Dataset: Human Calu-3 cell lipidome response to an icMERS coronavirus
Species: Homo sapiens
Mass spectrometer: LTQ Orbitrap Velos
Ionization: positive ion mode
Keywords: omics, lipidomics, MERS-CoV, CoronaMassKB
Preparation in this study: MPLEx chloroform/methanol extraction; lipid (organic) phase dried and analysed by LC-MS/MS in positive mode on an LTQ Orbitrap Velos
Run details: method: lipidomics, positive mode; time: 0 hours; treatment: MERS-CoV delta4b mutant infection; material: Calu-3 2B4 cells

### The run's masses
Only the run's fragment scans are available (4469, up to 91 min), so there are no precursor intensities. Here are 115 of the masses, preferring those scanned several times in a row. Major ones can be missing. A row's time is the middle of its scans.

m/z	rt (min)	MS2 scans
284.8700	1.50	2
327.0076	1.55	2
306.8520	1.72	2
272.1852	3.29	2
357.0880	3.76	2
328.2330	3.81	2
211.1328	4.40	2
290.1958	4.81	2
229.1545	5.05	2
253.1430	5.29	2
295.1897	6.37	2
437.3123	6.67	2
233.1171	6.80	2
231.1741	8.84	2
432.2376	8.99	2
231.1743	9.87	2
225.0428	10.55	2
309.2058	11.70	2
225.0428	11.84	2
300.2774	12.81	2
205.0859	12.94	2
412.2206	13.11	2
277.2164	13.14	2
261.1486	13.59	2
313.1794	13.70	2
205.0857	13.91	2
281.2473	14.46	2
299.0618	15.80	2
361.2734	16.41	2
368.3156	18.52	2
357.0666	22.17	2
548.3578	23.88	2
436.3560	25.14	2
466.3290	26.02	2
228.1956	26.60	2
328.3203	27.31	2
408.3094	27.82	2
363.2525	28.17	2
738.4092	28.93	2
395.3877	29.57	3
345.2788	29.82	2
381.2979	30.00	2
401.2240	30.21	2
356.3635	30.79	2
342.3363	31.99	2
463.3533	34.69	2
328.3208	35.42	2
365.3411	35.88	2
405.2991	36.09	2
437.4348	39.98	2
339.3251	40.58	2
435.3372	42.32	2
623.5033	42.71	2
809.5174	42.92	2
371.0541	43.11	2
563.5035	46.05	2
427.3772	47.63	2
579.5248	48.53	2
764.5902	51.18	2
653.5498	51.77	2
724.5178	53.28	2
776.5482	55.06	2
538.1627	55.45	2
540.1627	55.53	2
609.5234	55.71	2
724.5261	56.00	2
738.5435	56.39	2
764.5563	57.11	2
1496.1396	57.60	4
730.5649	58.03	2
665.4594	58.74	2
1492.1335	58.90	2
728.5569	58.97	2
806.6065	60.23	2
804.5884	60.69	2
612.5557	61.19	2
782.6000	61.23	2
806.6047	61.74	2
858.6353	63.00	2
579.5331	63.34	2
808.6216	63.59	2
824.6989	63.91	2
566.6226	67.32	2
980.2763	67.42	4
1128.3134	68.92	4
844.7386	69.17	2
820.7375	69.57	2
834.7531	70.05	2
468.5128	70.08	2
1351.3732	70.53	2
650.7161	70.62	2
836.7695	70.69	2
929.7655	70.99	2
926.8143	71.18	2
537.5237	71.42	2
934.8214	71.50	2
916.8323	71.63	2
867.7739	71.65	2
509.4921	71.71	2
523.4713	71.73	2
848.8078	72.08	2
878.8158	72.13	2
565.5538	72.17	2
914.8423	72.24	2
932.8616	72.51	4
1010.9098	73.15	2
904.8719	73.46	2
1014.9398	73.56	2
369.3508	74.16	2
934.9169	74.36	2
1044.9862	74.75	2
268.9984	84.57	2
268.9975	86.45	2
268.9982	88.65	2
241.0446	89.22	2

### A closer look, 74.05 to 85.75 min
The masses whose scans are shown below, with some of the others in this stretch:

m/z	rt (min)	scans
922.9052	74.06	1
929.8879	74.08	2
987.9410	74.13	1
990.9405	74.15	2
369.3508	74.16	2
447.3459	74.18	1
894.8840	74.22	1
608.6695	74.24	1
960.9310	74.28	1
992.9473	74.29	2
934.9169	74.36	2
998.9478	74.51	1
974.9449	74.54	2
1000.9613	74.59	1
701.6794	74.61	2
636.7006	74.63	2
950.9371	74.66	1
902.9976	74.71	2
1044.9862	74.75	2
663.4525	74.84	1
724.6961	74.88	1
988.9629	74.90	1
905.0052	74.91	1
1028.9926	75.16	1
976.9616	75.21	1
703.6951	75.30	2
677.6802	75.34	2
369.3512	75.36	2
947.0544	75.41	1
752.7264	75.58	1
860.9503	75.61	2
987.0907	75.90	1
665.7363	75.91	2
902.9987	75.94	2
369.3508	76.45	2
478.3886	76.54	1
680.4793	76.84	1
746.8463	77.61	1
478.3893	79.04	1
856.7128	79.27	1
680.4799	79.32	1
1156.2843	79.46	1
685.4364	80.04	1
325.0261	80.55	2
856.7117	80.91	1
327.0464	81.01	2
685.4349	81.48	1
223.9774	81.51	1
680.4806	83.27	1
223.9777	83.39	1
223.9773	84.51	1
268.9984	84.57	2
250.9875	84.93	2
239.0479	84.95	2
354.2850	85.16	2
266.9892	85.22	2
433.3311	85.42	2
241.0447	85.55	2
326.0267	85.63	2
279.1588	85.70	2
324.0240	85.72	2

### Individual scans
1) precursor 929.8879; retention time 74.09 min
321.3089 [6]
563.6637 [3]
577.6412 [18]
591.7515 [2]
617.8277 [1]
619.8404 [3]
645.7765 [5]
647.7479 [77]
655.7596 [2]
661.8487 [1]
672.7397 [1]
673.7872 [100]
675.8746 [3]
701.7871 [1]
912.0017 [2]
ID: Best ion formula, uncertain: C61H117O5+. A better scan would help confirm this. Much of the strong signal is not assigned to this ion.

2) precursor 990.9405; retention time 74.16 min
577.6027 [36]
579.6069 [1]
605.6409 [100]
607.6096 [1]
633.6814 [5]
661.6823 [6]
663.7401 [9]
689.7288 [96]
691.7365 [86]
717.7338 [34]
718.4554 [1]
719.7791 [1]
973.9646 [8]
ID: Best ion formula, uncertain: C63H124NO6+. A better scan would help confirm this.

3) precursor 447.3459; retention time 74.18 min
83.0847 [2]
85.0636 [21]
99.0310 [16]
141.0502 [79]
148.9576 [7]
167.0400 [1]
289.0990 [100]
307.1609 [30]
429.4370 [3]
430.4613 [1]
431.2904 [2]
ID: Best ion formula, uncertain: C28H47O4+. A better scan would help confirm this. Much of the strong signal is not assigned to this ion.

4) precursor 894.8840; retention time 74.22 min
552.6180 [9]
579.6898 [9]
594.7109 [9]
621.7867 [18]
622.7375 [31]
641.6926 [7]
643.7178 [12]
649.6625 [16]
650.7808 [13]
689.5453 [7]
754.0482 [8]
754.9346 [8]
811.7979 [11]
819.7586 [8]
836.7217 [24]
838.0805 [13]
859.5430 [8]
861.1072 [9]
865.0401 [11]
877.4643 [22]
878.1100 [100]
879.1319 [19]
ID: Best ion formula, uncertain: C57H116NO5+. A better scan would help confirm this.

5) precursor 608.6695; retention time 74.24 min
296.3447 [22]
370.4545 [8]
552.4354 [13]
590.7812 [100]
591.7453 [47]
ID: Best ion formula, uncertain: C41H86NO+.

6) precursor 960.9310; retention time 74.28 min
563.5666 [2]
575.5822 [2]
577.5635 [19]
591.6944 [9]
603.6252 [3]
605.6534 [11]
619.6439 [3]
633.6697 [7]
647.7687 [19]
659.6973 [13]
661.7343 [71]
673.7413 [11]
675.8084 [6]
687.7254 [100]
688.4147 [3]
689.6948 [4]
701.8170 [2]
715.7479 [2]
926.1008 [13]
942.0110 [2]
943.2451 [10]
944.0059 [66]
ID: Best ion formula, uncertain: C62H122NO5+. A better scan would help confirm this.

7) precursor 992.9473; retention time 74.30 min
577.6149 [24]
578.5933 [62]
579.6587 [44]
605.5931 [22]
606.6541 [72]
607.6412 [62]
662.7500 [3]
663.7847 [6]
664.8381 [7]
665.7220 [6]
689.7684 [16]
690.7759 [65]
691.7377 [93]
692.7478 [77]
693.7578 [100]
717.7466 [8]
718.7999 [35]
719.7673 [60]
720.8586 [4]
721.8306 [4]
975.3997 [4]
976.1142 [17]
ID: Best ion formula, uncertain: C63H124NO6+. The selected precursor is its M+2 isotope peak.

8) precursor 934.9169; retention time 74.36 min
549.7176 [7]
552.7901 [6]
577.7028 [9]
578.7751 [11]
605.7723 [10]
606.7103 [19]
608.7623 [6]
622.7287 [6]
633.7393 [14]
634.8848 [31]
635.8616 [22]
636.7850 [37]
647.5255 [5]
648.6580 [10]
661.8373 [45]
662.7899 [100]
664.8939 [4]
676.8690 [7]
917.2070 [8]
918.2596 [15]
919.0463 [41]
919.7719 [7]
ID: Best ion formula, uncertain: C60H120NO5+. A better scan would help confirm this.

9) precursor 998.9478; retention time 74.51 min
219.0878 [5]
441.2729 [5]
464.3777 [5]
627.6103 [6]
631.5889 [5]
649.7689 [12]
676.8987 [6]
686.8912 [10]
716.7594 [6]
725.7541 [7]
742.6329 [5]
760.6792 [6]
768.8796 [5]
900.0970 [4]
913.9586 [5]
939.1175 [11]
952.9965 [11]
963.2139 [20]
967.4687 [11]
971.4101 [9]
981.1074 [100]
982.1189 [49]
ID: Best ion formula, uncertain: C65H124NO5+. A better scan would help confirm this.

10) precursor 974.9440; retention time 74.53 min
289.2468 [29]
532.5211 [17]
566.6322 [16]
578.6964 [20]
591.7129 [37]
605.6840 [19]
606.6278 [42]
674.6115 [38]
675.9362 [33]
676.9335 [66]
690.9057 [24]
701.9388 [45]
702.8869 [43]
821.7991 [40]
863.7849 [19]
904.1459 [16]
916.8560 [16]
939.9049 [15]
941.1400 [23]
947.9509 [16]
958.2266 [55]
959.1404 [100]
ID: Best ion formula, uncertain: C63H124NO5+. A better scan would help confirm this.

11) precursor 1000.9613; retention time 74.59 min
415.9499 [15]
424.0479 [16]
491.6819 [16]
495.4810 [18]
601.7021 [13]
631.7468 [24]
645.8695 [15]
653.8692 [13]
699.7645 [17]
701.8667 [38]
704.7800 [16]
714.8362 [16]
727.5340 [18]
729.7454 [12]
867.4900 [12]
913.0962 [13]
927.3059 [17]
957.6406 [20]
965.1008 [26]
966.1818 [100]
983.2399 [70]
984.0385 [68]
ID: Best ion formula, uncertain: C65H126NO5+. A better scan would help confirm this.

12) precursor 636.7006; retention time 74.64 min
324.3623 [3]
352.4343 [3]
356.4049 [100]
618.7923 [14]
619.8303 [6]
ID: Best ion formula, uncertain: C43H90NO+. Much of the strong signal is not assigned to this ion.

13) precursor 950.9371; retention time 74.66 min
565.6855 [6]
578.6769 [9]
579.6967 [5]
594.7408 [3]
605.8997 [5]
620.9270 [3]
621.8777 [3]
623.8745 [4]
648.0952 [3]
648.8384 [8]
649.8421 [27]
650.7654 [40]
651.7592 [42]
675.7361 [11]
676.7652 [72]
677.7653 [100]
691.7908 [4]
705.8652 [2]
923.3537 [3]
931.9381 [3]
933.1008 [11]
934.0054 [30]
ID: Best ion formula, uncertain: C61H122NO5+. The selected precursor is its M+2 isotope peak.

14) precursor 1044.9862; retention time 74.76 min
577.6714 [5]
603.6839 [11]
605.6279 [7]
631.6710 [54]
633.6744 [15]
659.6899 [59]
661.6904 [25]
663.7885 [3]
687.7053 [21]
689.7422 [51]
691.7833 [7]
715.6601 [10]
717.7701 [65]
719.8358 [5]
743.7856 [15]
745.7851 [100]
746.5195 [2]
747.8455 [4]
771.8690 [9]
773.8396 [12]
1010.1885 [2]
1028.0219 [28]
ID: Best ion formula, uncertain: C67H130NO6+.

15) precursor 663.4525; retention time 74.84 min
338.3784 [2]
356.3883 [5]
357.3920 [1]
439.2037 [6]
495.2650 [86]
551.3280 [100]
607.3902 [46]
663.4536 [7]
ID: [M+H]+ of C42H63O4P; best candidate, uncertain: Tris(2,4-di-tert-butylphenyl)phosphate, CC(C)(C)c1ccc(OP(=O)(Oc2ccc(C(C)(C)C)cc2C(C)(C)C)Oc2ccc(C(C)(C)C)cc2C(C)(C)C)c(C(C)(C)C)c1. (p = 0.54).
Assigned peaks:
  m/z 663.4536 C42H64O4P+ precursor
  m/z 607.3902 C38H56O4P+ (loss of C4H8)
  m/z 551.3280 C34H48O4P+
  m/z 495.2650 C30H40O4P+
  m/z 439.2037 C26H32O4P+
Chance of each structure for C42H63O4P [M+H]+:
  Tris(2,4-di-tert-butylphenyl)phosphate, CC(C)(C)c1ccc(OP(=O)(Oc2ccc(C(C)(C)C)cc2C(C)(C)C)Oc2ccc(C(C)(C)C)cc2C(C)(C)C)c(C(C)(C)C)c1: 0.54
  tris(3,5-ditert-butylphenyl) phosphate, CC(C)(C)c1cc(OP(=O)(Oc2cc(C(C)(C)C)cc(C(C)(C)C)c2)Oc2cc(C(C)(C)C)cc(C(C)(C)C)c2)cc(C(C)(C)C)c1: 0.04
  not listed: 0.42

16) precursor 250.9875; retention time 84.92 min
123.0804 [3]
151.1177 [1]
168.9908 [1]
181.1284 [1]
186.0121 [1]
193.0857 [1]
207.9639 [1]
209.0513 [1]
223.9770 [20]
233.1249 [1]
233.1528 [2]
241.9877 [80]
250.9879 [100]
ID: Reads as inorganic or metal-containing ion. (p = 0.80)

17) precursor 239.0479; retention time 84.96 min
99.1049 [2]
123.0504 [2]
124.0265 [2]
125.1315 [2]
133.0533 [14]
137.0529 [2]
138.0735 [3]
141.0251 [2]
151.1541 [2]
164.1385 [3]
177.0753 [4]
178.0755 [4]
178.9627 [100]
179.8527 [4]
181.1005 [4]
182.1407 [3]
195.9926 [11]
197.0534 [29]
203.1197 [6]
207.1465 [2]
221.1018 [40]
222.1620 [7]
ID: Best ion formula, uncertain: C10H11N2O3S+. A better scan would help confirm this. Much of the strong signal is not assigned to this ion.

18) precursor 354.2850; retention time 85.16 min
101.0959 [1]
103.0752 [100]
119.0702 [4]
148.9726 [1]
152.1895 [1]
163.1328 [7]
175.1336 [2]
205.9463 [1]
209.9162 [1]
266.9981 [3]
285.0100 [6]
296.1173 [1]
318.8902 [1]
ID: Best ion formula, uncertain: C17H40NO6+. (p = 0.68). Class: Organooxygen compounds.
Assigned peaks:
  m/z 163.1328 C8H19O3+
  m/z 119.0702 C5H11O3+
  m/z 103.0752 C5H11O2+
Chance of each structure for C17H36O6 [M+NH4]+:
  CCCCOCCOCCOCOCCOCCOCCCC: 0.47
  not listed: 0.53

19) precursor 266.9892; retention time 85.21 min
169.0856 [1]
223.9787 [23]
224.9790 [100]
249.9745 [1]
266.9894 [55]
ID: Reads as inorganic or metal-containing ion. (p = 0.80)

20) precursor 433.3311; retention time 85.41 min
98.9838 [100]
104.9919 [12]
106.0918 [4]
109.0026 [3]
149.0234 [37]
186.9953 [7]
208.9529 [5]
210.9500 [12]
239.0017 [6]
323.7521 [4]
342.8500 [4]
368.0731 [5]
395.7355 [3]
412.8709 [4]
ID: Best ion formula, uncertain: C27H45O4+. A better scan would help confirm this. Much of the strong signal is not assigned to this ion.

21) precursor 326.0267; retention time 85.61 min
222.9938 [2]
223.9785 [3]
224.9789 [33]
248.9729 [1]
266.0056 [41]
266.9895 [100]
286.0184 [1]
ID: Precursor loses C2H4O2 to 266.0056. Formula candidates: C12H12N3O4S2+ 0.32. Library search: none.

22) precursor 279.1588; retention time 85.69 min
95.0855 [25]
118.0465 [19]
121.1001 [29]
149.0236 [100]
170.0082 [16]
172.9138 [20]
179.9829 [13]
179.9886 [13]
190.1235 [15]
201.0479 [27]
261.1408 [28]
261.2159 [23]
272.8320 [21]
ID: C16H23O4+; most likely C16H22O4 as [M+H]+. No structure assigned.

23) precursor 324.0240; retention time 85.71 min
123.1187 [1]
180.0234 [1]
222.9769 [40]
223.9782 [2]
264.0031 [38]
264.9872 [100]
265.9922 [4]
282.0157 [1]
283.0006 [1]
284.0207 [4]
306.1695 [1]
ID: Precursor loses C2H4O2 to 264.0031. Formula candidates: C11H12NNaO7P+ 0.50. If right, neutral C11H12NO7P, [M+Na]+. Assuming C11H12NNaO7P+: assigned ions: 264.9872 C9H7NaO6P+, 264.0031 C9H8NNaO5P+, 222.9769 C7H5NaO5P+. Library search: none.

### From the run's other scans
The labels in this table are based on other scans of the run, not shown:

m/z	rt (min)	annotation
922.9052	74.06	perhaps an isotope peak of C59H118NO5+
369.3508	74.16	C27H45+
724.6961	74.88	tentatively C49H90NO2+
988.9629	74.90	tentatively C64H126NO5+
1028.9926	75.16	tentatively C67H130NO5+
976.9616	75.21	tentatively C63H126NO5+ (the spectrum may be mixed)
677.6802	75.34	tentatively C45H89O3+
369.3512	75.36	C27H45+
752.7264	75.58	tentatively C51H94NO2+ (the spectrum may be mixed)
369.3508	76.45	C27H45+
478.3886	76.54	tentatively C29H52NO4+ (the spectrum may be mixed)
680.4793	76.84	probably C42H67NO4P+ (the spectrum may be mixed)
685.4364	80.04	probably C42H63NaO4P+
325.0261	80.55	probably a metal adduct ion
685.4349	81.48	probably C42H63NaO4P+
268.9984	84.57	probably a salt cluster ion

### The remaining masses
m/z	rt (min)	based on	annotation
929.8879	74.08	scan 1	tentatively C61H117O5+ (the spectrum may be mixed)
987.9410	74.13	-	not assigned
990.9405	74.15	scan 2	tentatively C63H124NO6+
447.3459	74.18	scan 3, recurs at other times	tentatively C28H47O4+ (the spectrum may be mixed) (perhaps background, or a peak's tail)
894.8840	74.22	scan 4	tentatively C57H116NO5+
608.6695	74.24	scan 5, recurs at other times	tentatively C41H86NO+ (perhaps background, or a peak's tail)
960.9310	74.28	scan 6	tentatively C62H122NO5+
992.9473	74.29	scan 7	perhaps an isotope peak of C63H124NO6+
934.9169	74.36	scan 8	tentatively C60H120NO5+
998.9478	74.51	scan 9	tentatively C65H124NO5+
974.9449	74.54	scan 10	tentatively C63H124NO5+
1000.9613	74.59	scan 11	tentatively C65H126NO5+
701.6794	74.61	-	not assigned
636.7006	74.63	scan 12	tentatively C43H90NO+ (the spectrum may be mixed)
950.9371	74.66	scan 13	perhaps an isotope peak of C61H122NO5+
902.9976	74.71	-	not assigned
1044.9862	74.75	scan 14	tentatively C67H130NO6+
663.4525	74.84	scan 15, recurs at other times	tentatively Tris(2,4-di-tert-butylphenyl)phosphate, C42H63O4P [M+H]+, usually a lab contaminant (perhaps background, or a peak's tail)
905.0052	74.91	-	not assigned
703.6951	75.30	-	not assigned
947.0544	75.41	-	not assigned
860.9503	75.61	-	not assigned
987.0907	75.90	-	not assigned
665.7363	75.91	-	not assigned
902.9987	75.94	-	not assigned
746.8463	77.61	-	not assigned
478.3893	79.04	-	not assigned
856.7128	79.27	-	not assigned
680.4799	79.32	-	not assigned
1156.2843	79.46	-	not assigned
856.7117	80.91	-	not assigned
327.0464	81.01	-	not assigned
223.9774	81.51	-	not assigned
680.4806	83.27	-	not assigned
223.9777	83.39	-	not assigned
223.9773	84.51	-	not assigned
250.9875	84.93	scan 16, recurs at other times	probably an inorganic or metal-containing ion (perhaps background, or a peak's tail)
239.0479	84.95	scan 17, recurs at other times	tentatively C10H11N2O3S+ (the spectrum may be mixed) (perhaps background, or a peak's tail)
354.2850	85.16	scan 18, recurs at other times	tentatively C17H40NO6+ (perhaps background, or a peak's tail)
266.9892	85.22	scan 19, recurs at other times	probably an inorganic or metal-containing ion (perhaps background, or a peak's tail)
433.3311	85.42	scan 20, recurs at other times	tentatively C27H45O4+ (the spectrum may be mixed) (perhaps background, or a peak's tail)
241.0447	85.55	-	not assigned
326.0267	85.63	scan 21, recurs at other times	not assigned (perhaps background, or a peak's tail)
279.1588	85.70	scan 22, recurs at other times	probably C16H22O4 [M+H]+ (perhaps background, or a peak's tail)
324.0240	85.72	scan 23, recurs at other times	not assigned (perhaps background, or a peak's tail)